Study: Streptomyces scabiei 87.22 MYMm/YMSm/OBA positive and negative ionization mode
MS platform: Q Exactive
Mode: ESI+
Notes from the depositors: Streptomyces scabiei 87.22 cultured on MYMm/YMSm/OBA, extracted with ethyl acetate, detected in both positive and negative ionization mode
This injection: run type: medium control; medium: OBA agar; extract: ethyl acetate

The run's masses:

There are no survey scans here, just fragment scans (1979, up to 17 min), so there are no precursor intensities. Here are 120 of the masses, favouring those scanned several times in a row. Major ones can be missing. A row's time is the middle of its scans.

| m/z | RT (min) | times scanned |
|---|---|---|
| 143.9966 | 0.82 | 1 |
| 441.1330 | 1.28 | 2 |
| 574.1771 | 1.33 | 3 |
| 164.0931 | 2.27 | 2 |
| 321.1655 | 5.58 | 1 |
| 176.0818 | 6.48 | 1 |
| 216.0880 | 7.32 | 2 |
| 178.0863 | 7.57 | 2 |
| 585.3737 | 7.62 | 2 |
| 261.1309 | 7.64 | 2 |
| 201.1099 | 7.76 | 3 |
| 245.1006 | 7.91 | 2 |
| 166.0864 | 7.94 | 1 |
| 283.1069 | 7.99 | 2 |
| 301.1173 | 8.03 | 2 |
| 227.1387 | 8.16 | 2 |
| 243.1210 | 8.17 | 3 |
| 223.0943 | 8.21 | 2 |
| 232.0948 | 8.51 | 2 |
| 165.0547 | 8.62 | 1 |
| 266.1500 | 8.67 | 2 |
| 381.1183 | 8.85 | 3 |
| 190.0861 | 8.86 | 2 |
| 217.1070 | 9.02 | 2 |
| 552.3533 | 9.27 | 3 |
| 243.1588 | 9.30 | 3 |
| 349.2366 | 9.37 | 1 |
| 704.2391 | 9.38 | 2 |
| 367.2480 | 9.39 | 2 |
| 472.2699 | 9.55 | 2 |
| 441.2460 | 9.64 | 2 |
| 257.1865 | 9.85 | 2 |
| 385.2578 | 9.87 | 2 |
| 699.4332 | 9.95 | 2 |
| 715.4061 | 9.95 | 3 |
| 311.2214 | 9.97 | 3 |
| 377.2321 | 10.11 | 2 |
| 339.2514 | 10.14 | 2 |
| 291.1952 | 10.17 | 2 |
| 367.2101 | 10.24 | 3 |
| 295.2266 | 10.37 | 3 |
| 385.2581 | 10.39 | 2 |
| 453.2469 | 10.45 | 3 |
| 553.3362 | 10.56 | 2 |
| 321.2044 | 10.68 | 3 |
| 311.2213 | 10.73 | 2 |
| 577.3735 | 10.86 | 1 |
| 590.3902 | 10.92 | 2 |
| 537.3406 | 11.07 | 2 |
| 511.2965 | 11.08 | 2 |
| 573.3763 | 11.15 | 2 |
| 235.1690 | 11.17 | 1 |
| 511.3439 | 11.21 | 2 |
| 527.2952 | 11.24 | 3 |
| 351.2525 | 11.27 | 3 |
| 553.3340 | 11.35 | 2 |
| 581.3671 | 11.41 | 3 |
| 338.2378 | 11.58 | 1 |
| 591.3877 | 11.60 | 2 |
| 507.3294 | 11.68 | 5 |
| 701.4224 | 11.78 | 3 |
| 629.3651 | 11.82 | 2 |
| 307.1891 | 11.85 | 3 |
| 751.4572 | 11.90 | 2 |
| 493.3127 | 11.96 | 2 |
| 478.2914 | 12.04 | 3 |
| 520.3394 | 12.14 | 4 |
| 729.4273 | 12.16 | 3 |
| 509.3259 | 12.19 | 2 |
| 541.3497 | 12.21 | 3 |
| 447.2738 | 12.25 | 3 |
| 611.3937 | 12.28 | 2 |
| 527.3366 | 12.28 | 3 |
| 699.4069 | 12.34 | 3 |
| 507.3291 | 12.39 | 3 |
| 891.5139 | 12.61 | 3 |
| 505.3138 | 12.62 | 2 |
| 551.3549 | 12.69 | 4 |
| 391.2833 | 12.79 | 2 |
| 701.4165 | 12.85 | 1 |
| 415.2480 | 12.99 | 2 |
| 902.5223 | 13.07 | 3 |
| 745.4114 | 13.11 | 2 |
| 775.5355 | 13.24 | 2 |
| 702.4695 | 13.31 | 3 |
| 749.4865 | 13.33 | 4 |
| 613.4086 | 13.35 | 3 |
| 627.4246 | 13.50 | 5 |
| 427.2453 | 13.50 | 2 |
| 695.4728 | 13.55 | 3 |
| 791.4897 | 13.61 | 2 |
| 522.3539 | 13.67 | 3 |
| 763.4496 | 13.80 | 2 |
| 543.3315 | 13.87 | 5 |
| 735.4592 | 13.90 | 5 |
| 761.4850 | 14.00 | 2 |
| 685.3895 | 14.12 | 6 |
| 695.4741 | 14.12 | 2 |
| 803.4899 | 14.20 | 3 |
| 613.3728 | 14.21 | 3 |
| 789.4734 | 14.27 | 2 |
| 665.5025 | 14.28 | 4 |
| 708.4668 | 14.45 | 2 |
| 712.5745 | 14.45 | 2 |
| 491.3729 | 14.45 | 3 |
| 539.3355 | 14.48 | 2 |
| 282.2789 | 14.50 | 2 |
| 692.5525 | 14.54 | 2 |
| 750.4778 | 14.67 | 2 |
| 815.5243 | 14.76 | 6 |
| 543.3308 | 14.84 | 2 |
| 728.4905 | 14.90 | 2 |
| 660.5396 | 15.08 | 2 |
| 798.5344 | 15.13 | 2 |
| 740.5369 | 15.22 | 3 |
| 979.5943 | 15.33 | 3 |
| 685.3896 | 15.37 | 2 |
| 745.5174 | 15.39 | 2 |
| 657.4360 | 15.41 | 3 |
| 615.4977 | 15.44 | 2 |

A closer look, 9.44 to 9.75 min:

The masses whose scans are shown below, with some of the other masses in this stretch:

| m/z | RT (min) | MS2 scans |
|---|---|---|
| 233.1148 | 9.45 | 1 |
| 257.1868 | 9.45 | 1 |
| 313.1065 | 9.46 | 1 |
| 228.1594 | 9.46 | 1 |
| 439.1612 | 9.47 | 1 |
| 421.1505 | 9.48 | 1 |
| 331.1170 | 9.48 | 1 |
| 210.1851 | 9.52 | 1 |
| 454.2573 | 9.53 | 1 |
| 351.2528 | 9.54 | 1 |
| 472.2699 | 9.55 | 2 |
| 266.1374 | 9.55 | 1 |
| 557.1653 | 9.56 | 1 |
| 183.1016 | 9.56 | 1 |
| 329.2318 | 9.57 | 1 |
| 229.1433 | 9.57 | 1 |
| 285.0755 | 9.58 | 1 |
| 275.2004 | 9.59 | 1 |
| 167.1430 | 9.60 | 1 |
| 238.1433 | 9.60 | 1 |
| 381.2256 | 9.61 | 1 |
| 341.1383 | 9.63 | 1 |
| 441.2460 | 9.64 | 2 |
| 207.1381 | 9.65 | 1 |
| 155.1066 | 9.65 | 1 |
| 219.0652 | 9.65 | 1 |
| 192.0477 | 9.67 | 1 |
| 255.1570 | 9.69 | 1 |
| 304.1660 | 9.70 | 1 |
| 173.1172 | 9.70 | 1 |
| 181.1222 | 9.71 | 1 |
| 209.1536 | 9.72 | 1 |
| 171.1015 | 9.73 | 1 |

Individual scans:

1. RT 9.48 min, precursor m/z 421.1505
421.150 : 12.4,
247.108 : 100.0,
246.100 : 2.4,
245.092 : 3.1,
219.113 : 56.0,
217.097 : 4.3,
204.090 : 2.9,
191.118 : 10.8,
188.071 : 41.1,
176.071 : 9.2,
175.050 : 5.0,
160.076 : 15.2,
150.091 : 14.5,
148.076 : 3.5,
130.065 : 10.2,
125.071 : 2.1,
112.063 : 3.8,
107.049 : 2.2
[M+H]+ of C22H20N4O5; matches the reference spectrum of CN1C(=O)C(Cc2c[nH]c3cccc([N+](=O)[O-])c23)N(C)C(=O)C1=Cc1cccc(O)c1.
Peak assignments: m/z 421.150 precursor | m/z 247.108 C13H15N2O3+ from *C1C(=O)N(C)C(=Cc2cccc(O)c2)C(=O)N1C | m/z 245.092 C13H13N2O3+ from *C1C(=O)N(C)C(=Cc2cccc(O)c2)C(=O)N1C | m/z 219.113 C12H15N2O2+ | m/z 217.097 C12H13N2O2+ | m/z 191.118 C11H15N2O+ | m/z 188.071 C11H10NO2+ | m/z 176.071 C10H10NO2+ | m/z 175.050 C9H7N2O2+ from *Cc1c[nH]c2cccc([N+](=O)[O-])c12 | m/z 160.076 C10H10NO+ | m/z 150.091 C9H12NO+ | m/z 148.076 C9H10NO+ | m/z 130.065 C9H8N+ indolylmethyl (quinolinium) | m/z 125.071 C6H9N2O+ | m/z 107.049 C7H7O+

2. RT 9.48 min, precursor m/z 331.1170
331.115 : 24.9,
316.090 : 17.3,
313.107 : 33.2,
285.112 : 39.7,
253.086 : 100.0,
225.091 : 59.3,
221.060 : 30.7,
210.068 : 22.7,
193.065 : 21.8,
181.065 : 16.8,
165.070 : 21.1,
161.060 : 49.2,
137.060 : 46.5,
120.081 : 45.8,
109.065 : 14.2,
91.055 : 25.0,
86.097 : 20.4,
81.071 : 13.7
Formula C18H18O6 ([M+H]+), rings plus double bonds: 10. No structure assigned.
Peak assignments: m/z 331.115 precursor | m/z 313.107 C18H17O5+ (H2O lost) | m/z 285.112 C17H17O4+ (CH2O2 lost) | m/z 253.086 C16H13O3+ (C2H6O3 lost) | m/z 225.091 C15H13O2+ | m/z 221.060 C15H9O2+ | m/z 210.068 C14H10O2+• | m/z 193.065 C14H9O+ | m/z 181.065 C13H9O+ | m/z 165.070 C13H9+ | m/z 161.060 C10H9O2+ | m/z 137.060 C8H9O2+ | m/z 109.065 C7H9O+ | m/z 91.055 C7H7+ | m/z 81.071 C6H9+

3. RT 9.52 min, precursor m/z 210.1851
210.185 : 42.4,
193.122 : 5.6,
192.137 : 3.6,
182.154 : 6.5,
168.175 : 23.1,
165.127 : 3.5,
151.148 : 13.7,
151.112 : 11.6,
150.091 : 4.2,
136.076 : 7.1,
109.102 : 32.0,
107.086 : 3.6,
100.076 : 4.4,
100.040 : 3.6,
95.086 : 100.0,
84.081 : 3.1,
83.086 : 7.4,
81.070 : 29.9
C13H24NO+; most likely C13H23NO as [M+H]+. No structure assigned. Estimated probability 0.81.
Peak assignments: m/z 210.185 precursor | m/z 182.154 C11H20NO+ (C2H4 lost) | m/z 168.175 C11H22N+ (C2H2O lost) | m/z 151.148 C11H19+ (C2H5NO lost) | m/z 151.112 C10H15O+ (C3H9N lost) | m/z 109.102 C8H13+ | m/z 100.076 C5H10NO+ | m/z 95.086 C7H11+ | m/z 83.086 C6H11+ | m/z 81.070 C6H9+
Candidates for C13H23NO [M+H]+, with the chance of each: N-[(2E,4E)-undeca-2,4-dienyl]acetamide, CCCCCCC=CC=CCNC(C)=O: 0.47 | none of these: 0.53

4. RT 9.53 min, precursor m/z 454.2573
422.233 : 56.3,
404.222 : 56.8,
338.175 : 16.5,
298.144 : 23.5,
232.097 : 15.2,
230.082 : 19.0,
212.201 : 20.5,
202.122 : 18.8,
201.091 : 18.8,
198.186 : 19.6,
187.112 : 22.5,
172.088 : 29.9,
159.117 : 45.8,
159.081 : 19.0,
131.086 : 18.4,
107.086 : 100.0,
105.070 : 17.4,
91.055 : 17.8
Best ion formula, uncertain: C27H36NO5+. Another ion of the same compound would help confirm this. Estimated probability 0.70.
Peak assignments: m/z 422.233 C26H32NO4+ (CH4O lost) | m/z 404.222 C26H30NO3+ | m/z 338.175 C21H24NO3+ | m/z 298.144 C18H20NO3+ | m/z 232.097 C13H14NO3+ | m/z 230.082 C13H12NO3+ | m/z 212.201 C13H26NO+ | m/z 202.122 C13H16NO+ | m/z 201.091 C13H13O2+ | m/z 198.186 C12H24NO+ | m/z 187.112 C13H15O+ | m/z 172.088 C12H12O+• | m/z 159.117 C12H15+ | m/z 159.081 C11H11O+ | m/z 131.086 C10H11+ | m/z 107.086 C8H11+ | m/z 105.070 C8H9+ | m/z 91.055 C7H7+

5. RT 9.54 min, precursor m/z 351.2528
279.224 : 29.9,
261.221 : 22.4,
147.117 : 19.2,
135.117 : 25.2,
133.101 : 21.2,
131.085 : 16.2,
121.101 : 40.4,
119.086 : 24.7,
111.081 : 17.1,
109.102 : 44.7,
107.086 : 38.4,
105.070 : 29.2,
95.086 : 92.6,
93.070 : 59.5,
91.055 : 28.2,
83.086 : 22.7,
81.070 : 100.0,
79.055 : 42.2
Ion formula C21H35O4+; adduct and structure open. Estimated probability 1.00.
Peak assignments: m/z 261.221 C18H29O+ (C3H6O3 lost) | m/z 147.117 C11H15+ | m/z 135.117 C10H15+ | m/z 133.101 C10H13+ | m/z 131.085 C10H11+ | m/z 121.101 C9H13+ | m/z 119.086 C9H11+ | m/z 111.081 C7H11O+ | m/z 109.102 C8H13+ | m/z 107.086 C8H11+ | m/z 105.070 C8H9+ | m/z 95.086 C7H11+ | m/z 93.070 C7H9+ | m/z 91.055 C7H7+ | m/z 83.086 C6H11+ | m/z 81.070 C6H9+ | m/z 79.055 C6H7+

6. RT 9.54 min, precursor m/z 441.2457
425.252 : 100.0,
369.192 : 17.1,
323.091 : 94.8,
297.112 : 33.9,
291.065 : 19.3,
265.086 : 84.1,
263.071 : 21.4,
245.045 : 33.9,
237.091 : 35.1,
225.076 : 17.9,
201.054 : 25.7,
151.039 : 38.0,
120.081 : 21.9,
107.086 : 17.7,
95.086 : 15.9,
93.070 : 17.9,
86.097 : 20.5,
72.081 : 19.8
Fragments with one fitting formula: 120.081 C8H10N+, 107.086 C8H11+, 95.086 C7H11+, 93.070 C7H9+, 86.097 C5H12N+, 72.081 C4H10N+. Commonly read as 120.081 (phenylalanine immonium), 86.097 (leucine or isoleucine immonium), though other structures fit. No confident formula. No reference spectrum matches.

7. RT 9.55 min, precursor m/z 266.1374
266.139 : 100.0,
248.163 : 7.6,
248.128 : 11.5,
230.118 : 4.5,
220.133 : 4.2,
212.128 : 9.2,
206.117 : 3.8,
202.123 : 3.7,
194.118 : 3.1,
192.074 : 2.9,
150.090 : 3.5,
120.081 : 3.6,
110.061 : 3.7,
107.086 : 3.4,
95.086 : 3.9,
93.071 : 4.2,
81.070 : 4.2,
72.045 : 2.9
Precursor loses H2O to 248.128, CH2O2 to 220.133, C2H4O2 to 206.117, CH2O2 + H2O to 202.123. Fragments with one fitting formula: 120.081 C8H10N+, 110.061 C6H8NO+, 107.086 C8H11+, 95.086 C7H11+, 81.070 C6H9+. Commonly read as 120.081 (phenylalanine immonium), though other structures fit. No confident formula. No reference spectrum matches.

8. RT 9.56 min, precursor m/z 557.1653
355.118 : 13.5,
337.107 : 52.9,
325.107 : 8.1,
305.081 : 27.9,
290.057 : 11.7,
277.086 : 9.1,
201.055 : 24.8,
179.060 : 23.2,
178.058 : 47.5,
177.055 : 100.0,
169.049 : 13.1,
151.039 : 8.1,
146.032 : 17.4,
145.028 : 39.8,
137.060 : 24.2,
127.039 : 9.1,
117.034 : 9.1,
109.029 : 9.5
C28H29O12+; most likely C28H28O12 as [M+H]+. No structure assigned. Estimated probability 0.78.
Peak assignments: m/z 355.118 C20H19O6+ | m/z 337.107 C20H17O5+ | m/z 325.107 C19H17O5+ | m/z 305.081 C19H13O4+ | m/z 290.057 C18H10O4+• | m/z 277.086 C18H13O3+ | m/z 201.055 C12H9O3+ | m/z 177.055 C10H9O3+ | m/z 169.049 C8H9O4+ | m/z 151.039 C8H7O3+ | m/z 145.028 C9H5O2+ | m/z 137.060 C8H9O2+ | m/z 127.039 C6H7O3+ | m/z 117.034 C8H5O+ | m/z 109.029 C6H5O2+

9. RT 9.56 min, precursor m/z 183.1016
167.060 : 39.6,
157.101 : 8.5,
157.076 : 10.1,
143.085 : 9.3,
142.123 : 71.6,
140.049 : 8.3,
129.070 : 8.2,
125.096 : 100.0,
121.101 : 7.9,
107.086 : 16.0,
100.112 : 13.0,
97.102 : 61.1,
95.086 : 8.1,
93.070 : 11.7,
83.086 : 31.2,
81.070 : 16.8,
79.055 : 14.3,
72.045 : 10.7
C10H15O3+; most likely C10H14O3 as [M+H]+. No structure assigned. Estimated probability 0.81.
Peak assignments: m/z 129.070 C10H9+ (3 H2O lost) | m/z 125.096 C8H13O+ (C2H2O2 lost) | m/z 121.101 C9H13+ (CH2O3 lost) | m/z 107.086 C8H11+ (C2H4O3 lost) | m/z 97.102 C7H13+ (C3H2O3 lost) | m/z 95.086 C7H11+ (C3H4O3 lost) | m/z 93.070 C7H9+ (C3H6O3 lost) | m/z 83.086 C6H11+ | m/z 81.070 C6H9+ | m/z 79.055 C6H7+

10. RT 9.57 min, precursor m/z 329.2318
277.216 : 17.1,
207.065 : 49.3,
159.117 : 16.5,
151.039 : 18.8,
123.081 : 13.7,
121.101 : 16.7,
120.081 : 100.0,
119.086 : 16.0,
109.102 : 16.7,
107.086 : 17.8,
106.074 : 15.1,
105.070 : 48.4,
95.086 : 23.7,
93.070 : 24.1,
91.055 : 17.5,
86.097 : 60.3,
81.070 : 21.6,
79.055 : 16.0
Fragments with one fitting formula: 123.081 C8H11O+, 121.101 C9H13+, 120.081 C8H10N+, 119.086 C9H11+, 109.102 C8H13+, 107.086 C8H11+, 105.070 C8H9+, 95.086 C7H11+, 93.070 C7H9+, 91.055 C7H7+, 86.097 C5H12N+, 81.070 C6H9+, 79.055 C6H7+. Commonly read as 120.081 (phenylalanine immonium), 91.055 (benzyl or tropylium), 86.097 (leucine or isoleucine immonium), though other structures fit. No confident formula. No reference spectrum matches.

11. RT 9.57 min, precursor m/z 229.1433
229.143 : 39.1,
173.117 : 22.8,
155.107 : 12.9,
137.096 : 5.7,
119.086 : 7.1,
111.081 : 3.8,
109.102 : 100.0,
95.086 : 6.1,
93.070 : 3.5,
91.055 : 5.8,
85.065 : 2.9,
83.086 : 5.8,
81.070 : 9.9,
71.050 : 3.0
C12H21O4+; most likely C12H20O4 as [M+H]+. No structure assigned. Estimated probability 0.92.
Peak assignments: m/z 229.143 precursor | m/z 173.117 C9H17O3+ (C3H4O lost) | m/z 155.107 C9H15O2+ (C3H6O2 lost) | m/z 137.096 C9H13O+ (C3H8O3 lost) | m/z 119.086 C9H11+ | m/z 109.102 C8H13+ | m/z 95.086 C7H11+ | m/z 91.055 C7H7+ | m/z 83.086 C6H11+ | m/z 81.070 C6H9+

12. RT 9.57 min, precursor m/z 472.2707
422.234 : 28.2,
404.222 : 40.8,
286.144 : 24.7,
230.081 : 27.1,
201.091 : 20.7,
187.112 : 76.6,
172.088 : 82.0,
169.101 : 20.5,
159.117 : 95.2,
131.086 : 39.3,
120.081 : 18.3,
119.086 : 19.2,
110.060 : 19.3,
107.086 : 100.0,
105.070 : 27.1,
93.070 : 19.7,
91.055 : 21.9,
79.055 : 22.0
Ion formula C27H38NO6+; adduct and structure open. Estimated probability 0.97.
Peak assignments: m/z 422.234 C26H32NO4+ | m/z 404.222 C26H30NO3+ | m/z 286.144 C17H20NO3+ | m/z 230.081 C13H12NO3+ | m/z 201.091 C13H13O2+ | m/z 187.112 C13H15O+ | m/z 172.088 C12H12O+• | m/z 169.101 C13H13+ | m/z 159.117 C12H15+ | m/z 131.086 C10H11+ | m/z 120.081 C8H10N+ | m/z 119.086 C9H11+ | m/z 110.060 C6H8NO+ | m/z 107.086 C8H11+ | m/z 105.070 C8H9+ | m/z 93.070 C7H9+ | m/z 91.055 C7H7+ | m/z 79.055 C6H7+

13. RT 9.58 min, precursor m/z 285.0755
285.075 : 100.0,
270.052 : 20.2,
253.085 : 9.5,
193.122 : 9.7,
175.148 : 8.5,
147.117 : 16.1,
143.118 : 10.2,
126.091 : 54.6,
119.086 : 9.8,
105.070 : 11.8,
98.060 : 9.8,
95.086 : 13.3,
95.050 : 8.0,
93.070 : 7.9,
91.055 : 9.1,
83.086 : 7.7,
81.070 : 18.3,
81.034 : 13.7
Best ion formula, uncertain: C16H13O5+.

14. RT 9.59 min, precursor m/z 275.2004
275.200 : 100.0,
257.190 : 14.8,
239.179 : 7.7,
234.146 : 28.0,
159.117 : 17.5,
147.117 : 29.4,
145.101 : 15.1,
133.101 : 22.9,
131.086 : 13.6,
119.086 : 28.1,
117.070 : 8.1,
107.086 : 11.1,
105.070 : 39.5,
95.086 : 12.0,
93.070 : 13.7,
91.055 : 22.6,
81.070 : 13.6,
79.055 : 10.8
Ion formula C18H27O2+; adduct and structure open. Estimated probability 1.00. Class: Fatty Acyls.
Peak assignments: m/z 275.200 precursor | m/z 257.190 C18H25O+ (H2O lost) | m/z 239.179 C18H23+ (2 H2O lost) | m/z 159.117 C12H15+ | m/z 147.117 C11H15+ | m/z 145.101 C11H13+ | m/z 133.101 C10H13+ | m/z 131.086 C10H11+ | m/z 119.086 C9H11+ | m/z 117.070 C9H9+ | m/z 107.086 C8H11+ | m/z 105.070 C8H9+ | m/z 95.086 C7H11+ | m/z 93.070 C7H9+ | m/z 91.055 C7H7+ | m/z 81.070 C6H9+ | m/z 79.055 C6H7+

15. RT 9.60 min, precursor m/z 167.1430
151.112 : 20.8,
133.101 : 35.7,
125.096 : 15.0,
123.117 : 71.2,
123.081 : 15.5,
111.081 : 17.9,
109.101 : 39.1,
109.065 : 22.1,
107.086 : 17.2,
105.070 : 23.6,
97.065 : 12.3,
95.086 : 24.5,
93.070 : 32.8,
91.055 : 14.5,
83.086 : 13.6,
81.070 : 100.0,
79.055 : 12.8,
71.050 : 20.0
C11H19O+; most likely C11H18O as [M+H]+. No structure assigned. Estimated probability 0.80.
Peak assignments: m/z 151.112 C10H15O+ (CH4 lost) | m/z 133.101 C10H13+ | m/z 125.096 C8H13O+ (C3H6 lost) | m/z 123.117 C9H15+ (C2H4O lost) | m/z 123.081 C8H11O+ (C3H8 lost) | m/z 111.081 C7H11O+ (C4H8 lost) | m/z 109.101 C8H13+ (C3H6O lost) | m/z 109.065 C7H9O+ (C4H10 lost) | m/z 107.086 C8H11+ (C3H8O lost) | m/z 105.070 C8H9+ | m/z 97.065 C6H9O+ (C5H10 lost) | m/z 95.086 C7H11+ (C4H8O lost) | m/z 93.070 C7H9+ (C4H10O lost) | m/z 91.055 C7H7+ | m/z 83.086 C6H11+ (C5H8O lost) | m/z 81.070 C6H9+ (C5H10O lost) | m/z 79.055 C6H7+ (C5H12O lost) | m/z 71.050 C4H7O+ (C7H12 lost)
Candidates for C11H18O [M+H]+, with the chance of each: 2-(4-methylcyclohex-3-en-1-yl)but-3-en-2-ol, C=CC(C)(O)C1CC=C(C)CC1: 0.05 | 3-[(1S)-4-methylcyclohex-3-en-1-yl]but-2-en-1-ol, CC1=CCC(C(C)=CCO)CC1: 0.04 | Nopol, CC1(C)C2CC=C(CCO)C1C2: 0.04 | none of these: 0.87

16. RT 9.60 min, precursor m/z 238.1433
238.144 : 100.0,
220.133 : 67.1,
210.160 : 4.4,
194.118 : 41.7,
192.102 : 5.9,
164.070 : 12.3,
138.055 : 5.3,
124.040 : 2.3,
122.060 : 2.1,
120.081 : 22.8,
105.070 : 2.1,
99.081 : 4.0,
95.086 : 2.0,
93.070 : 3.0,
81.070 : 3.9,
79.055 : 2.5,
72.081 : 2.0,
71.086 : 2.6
C13H20NO3+; most likely C13H19NO3 as [M+H]+. No structure assigned. Estimated probability 0.72.
Peak assignments: m/z 238.144 precursor | m/z 220.133 C13H18NO2+ (H2O lost) | m/z 194.118 C11H16NO2+ (C2H4O lost) | m/z 192.102 C11H14NO2+ (C2H6O lost) | m/z 164.070 C9H10NO2+ (C4H10O lost) | m/z 138.055 C7H8NO2+ | m/z 120.081 C8H10N+ | m/z 99.081 C6H11O+ | m/z 93.070 C7H9+ | m/z 81.070 C6H9+

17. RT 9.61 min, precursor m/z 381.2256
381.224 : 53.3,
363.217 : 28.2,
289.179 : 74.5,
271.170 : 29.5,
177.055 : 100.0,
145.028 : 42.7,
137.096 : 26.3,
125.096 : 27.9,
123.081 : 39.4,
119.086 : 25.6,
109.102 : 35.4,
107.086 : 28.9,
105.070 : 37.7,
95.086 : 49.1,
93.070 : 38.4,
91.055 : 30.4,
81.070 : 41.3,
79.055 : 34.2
Fragments with one fitting formula: 137.096 C9H13O+, 125.096 C8H13O+, 123.081 C8H11O+, 119.086 C9H11+, 109.102 C8H13+, 107.086 C8H11+, 105.070 C8H9+, 95.086 C7H11+, 93.070 C7H9+, 91.055 C7H7+, 81.070 C6H9+, 79.055 C6H7+. Commonly read as 91.055 (benzyl or tropylium), though other structures fit. No confident formula. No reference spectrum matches.

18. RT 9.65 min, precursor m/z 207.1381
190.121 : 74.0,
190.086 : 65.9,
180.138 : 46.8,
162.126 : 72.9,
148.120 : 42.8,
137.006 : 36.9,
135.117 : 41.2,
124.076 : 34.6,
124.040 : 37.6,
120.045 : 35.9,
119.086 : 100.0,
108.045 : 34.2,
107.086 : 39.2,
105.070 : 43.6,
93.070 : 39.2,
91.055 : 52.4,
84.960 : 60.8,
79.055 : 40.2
Fragments with one fitting formula: 135.117 C10H15+, 119.086 C9H11+, 107.086 C8H11+, 105.070 C8H9+, 93.070 C7H9+, 91.055 C7H7+, 79.055 C6H7+. Commonly read as 91.055 (benzyl or tropylium), though other structures fit. No confident formula. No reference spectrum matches.

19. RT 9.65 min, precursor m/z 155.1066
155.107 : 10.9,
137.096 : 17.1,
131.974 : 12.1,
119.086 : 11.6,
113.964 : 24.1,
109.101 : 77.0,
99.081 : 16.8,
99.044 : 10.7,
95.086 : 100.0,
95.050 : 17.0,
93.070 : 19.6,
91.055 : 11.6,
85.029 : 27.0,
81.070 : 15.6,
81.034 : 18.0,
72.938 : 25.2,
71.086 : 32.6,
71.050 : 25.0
C9H15O2+; most likely C9H14O2 as [M+H]+. No structure assigned. Estimated probability 0.90.
Peak assignments: m/z 155.107 precursor | m/z 137.096 C9H13O+ (H2O lost) | m/z 119.086 C9H11+ (2 H2O lost) | m/z 109.101 C8H13+ (CH2O2 lost) | m/z 99.081 C6H11O+ (C3H4O lost) | m/z 99.044 C5H7O2+ (C4H8 lost) | m/z 95.086 C7H11+ (C2H4O2 lost) | m/z 95.050 C6H7O+ (C3H8O lost) | m/z 93.070 C7H9+ (C2H6O2 lost) | m/z 91.055 C7H7+ | m/z 85.029 C4H5O2+ (C5H10 lost) | m/z 81.070 C6H9+ (C3H6O2 lost) | m/z 81.034 C5H5O+ (C4H10O lost) | m/z 71.086 C5H11+ (C4H4O2 lost) | m/z 71.050 C4H7O+ (C5H8O lost)
Candidates for C9H14O2 [M+H]+, with the chance of each: 5-pent-1-enyloxolan-2-one, CCCC=CC1CCC(=O)O1: 0.07 | 5-(3-methylbut-1-enyl)oxolan-2-one, CC(C)C=CC1CCC(=O)O1: 0.04 | none of these: 0.89

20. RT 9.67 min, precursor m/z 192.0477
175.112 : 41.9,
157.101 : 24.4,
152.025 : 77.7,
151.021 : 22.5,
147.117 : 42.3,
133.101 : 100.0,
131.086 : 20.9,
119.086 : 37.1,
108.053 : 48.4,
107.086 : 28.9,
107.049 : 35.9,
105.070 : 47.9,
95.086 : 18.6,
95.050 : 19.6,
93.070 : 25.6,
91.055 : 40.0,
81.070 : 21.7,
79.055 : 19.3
Best ion formula, uncertain: C10H10NOS+. Another ion of the same compound would help confirm this. Some main peaks are unassigned, so the spectrum may be mixed.

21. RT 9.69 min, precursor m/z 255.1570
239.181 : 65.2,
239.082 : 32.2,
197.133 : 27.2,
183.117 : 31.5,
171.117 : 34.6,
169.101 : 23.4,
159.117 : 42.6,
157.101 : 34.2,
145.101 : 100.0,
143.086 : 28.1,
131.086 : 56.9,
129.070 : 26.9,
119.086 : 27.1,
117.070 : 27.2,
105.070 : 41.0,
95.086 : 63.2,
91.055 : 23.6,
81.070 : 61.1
No confident formula. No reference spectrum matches.

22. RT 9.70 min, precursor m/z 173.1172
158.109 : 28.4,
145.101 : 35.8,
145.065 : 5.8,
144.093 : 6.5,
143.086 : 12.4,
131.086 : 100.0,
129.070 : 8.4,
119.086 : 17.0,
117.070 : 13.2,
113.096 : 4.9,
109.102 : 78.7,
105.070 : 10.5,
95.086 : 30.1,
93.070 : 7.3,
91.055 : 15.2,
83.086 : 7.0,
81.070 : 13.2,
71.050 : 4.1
C9H17O3+; most likely C9H16O3 as [M+H]+. No structure assigned.

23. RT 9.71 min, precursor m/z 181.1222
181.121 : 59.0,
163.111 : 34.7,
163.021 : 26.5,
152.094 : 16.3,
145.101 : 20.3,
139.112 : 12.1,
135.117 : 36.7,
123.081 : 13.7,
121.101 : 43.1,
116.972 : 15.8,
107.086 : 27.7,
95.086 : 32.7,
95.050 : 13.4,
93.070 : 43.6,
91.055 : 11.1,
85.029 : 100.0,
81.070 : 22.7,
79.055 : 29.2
Ion formula C11H17O2+; adduct and structure open. Estimated probability 1.00.
Peak assignments: m/z 181.121 precursor | m/z 163.111 C11H15O+ (H2O lost) | m/z 145.101 C11H13+ (2 H2O lost) | m/z 139.112 C9H15O+ (C2H2O lost) | m/z 135.117 C10H15+ (CH2O2 lost) | m/z 123.081 C8H11O+ (C3H6O lost) | m/z 121.101 C9H13+ (C2H4O2 lost) | m/z 107.086 C8H11+ (C3H6O2 lost) | m/z 95.086 C7H11+ (C4H6O2 lost) | m/z 95.050 C6H7O+ (C5H10O lost) | m/z 93.070 C7H9+ (C4H8O2 lost) | m/z 91.055 C7H7+ (C4H10O2 lost) | m/z 85.029 C4H5O2+ (C7H12 lost) | m/z 81.070 C6H9+ | m/z 79.055 C6H7+

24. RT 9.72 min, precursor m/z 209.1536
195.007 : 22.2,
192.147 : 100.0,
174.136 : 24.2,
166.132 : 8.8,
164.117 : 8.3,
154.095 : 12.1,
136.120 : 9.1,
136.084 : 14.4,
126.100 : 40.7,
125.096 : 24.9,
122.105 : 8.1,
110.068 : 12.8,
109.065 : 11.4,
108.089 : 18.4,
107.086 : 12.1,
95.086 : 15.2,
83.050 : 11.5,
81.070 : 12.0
C13H21O2+; most likely C13H20O2 as [M+H]+. No structure assigned. Some main peaks are unassigned, so the spectrum may be mixed.

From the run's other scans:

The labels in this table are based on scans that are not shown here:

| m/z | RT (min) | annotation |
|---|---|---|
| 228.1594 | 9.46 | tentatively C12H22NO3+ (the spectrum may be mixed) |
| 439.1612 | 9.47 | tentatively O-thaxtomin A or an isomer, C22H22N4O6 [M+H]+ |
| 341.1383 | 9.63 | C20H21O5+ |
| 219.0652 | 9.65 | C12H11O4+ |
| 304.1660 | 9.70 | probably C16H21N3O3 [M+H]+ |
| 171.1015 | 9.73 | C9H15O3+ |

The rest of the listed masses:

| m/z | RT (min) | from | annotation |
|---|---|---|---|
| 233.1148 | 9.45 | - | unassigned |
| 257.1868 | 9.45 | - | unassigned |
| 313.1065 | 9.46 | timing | probably [M+H-H2O]+ of the molecule that gives 331.1170 (C18H18O6) |
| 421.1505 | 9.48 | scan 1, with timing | putatively CN1C(=O)C(Cc2c[nH]c3cccc([N+](=O)[O-])c23)N(C)C(=O)C1=Cc1cccc(O)c1, C22H20N4O5 [M+H]+, though it may just be [M+H-H2O]+ of the molecule that gives 439.1612 (tentatively O-thaxtomin A or an isomer) |
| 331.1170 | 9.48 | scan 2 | probably C18H18O6 [M+H]+ |
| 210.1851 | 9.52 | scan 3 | probably C13H23NO [M+H]+ |
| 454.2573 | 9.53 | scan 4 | tentatively C27H36NO5+ |
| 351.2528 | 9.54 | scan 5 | C21H35O4+ |
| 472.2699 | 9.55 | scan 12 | C27H38NO6+ |
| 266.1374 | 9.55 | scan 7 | unassigned |
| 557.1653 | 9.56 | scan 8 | probably C28H28O12 [M+H]+ |
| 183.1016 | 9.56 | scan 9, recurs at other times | probably C10H14O3 [M+H]+ (perhaps background, or a peak's tail) |
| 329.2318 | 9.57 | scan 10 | unassigned |
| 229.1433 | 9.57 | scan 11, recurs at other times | probably C12H20O4 [M+H]+ (perhaps background, or a peak's tail) |
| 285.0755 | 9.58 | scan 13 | tentatively C16H13O5+ |
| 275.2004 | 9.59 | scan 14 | C18H27O2+ |
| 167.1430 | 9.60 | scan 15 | probably C11H18O [M+H]+ |
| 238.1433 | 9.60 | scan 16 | probably C13H19NO3 [M+H]+ |
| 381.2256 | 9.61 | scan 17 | unassigned |
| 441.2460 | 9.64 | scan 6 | unassigned |
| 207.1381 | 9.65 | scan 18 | unassigned |
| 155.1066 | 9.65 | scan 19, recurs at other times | probably C9H14O2 [M+H]+ (perhaps background, or a peak's tail) |
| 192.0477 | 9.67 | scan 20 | tentatively C10H10NOS+ (the spectrum may be mixed) |
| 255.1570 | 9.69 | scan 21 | unassigned |
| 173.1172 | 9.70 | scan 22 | probably C9H16O3 [M+H]+ |
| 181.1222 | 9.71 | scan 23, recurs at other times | C11H17O2+ (perhaps background, or a peak's tail) |
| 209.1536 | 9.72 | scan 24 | probably C13H20O2 [M+H]+ (the spectrum may be mixed) |

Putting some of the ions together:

- At 9.48 min, 2 masses probably come from one molecule, C18H18O6: 331.1170 [M+H]+ and 313.1065 [M+H-H2O]+.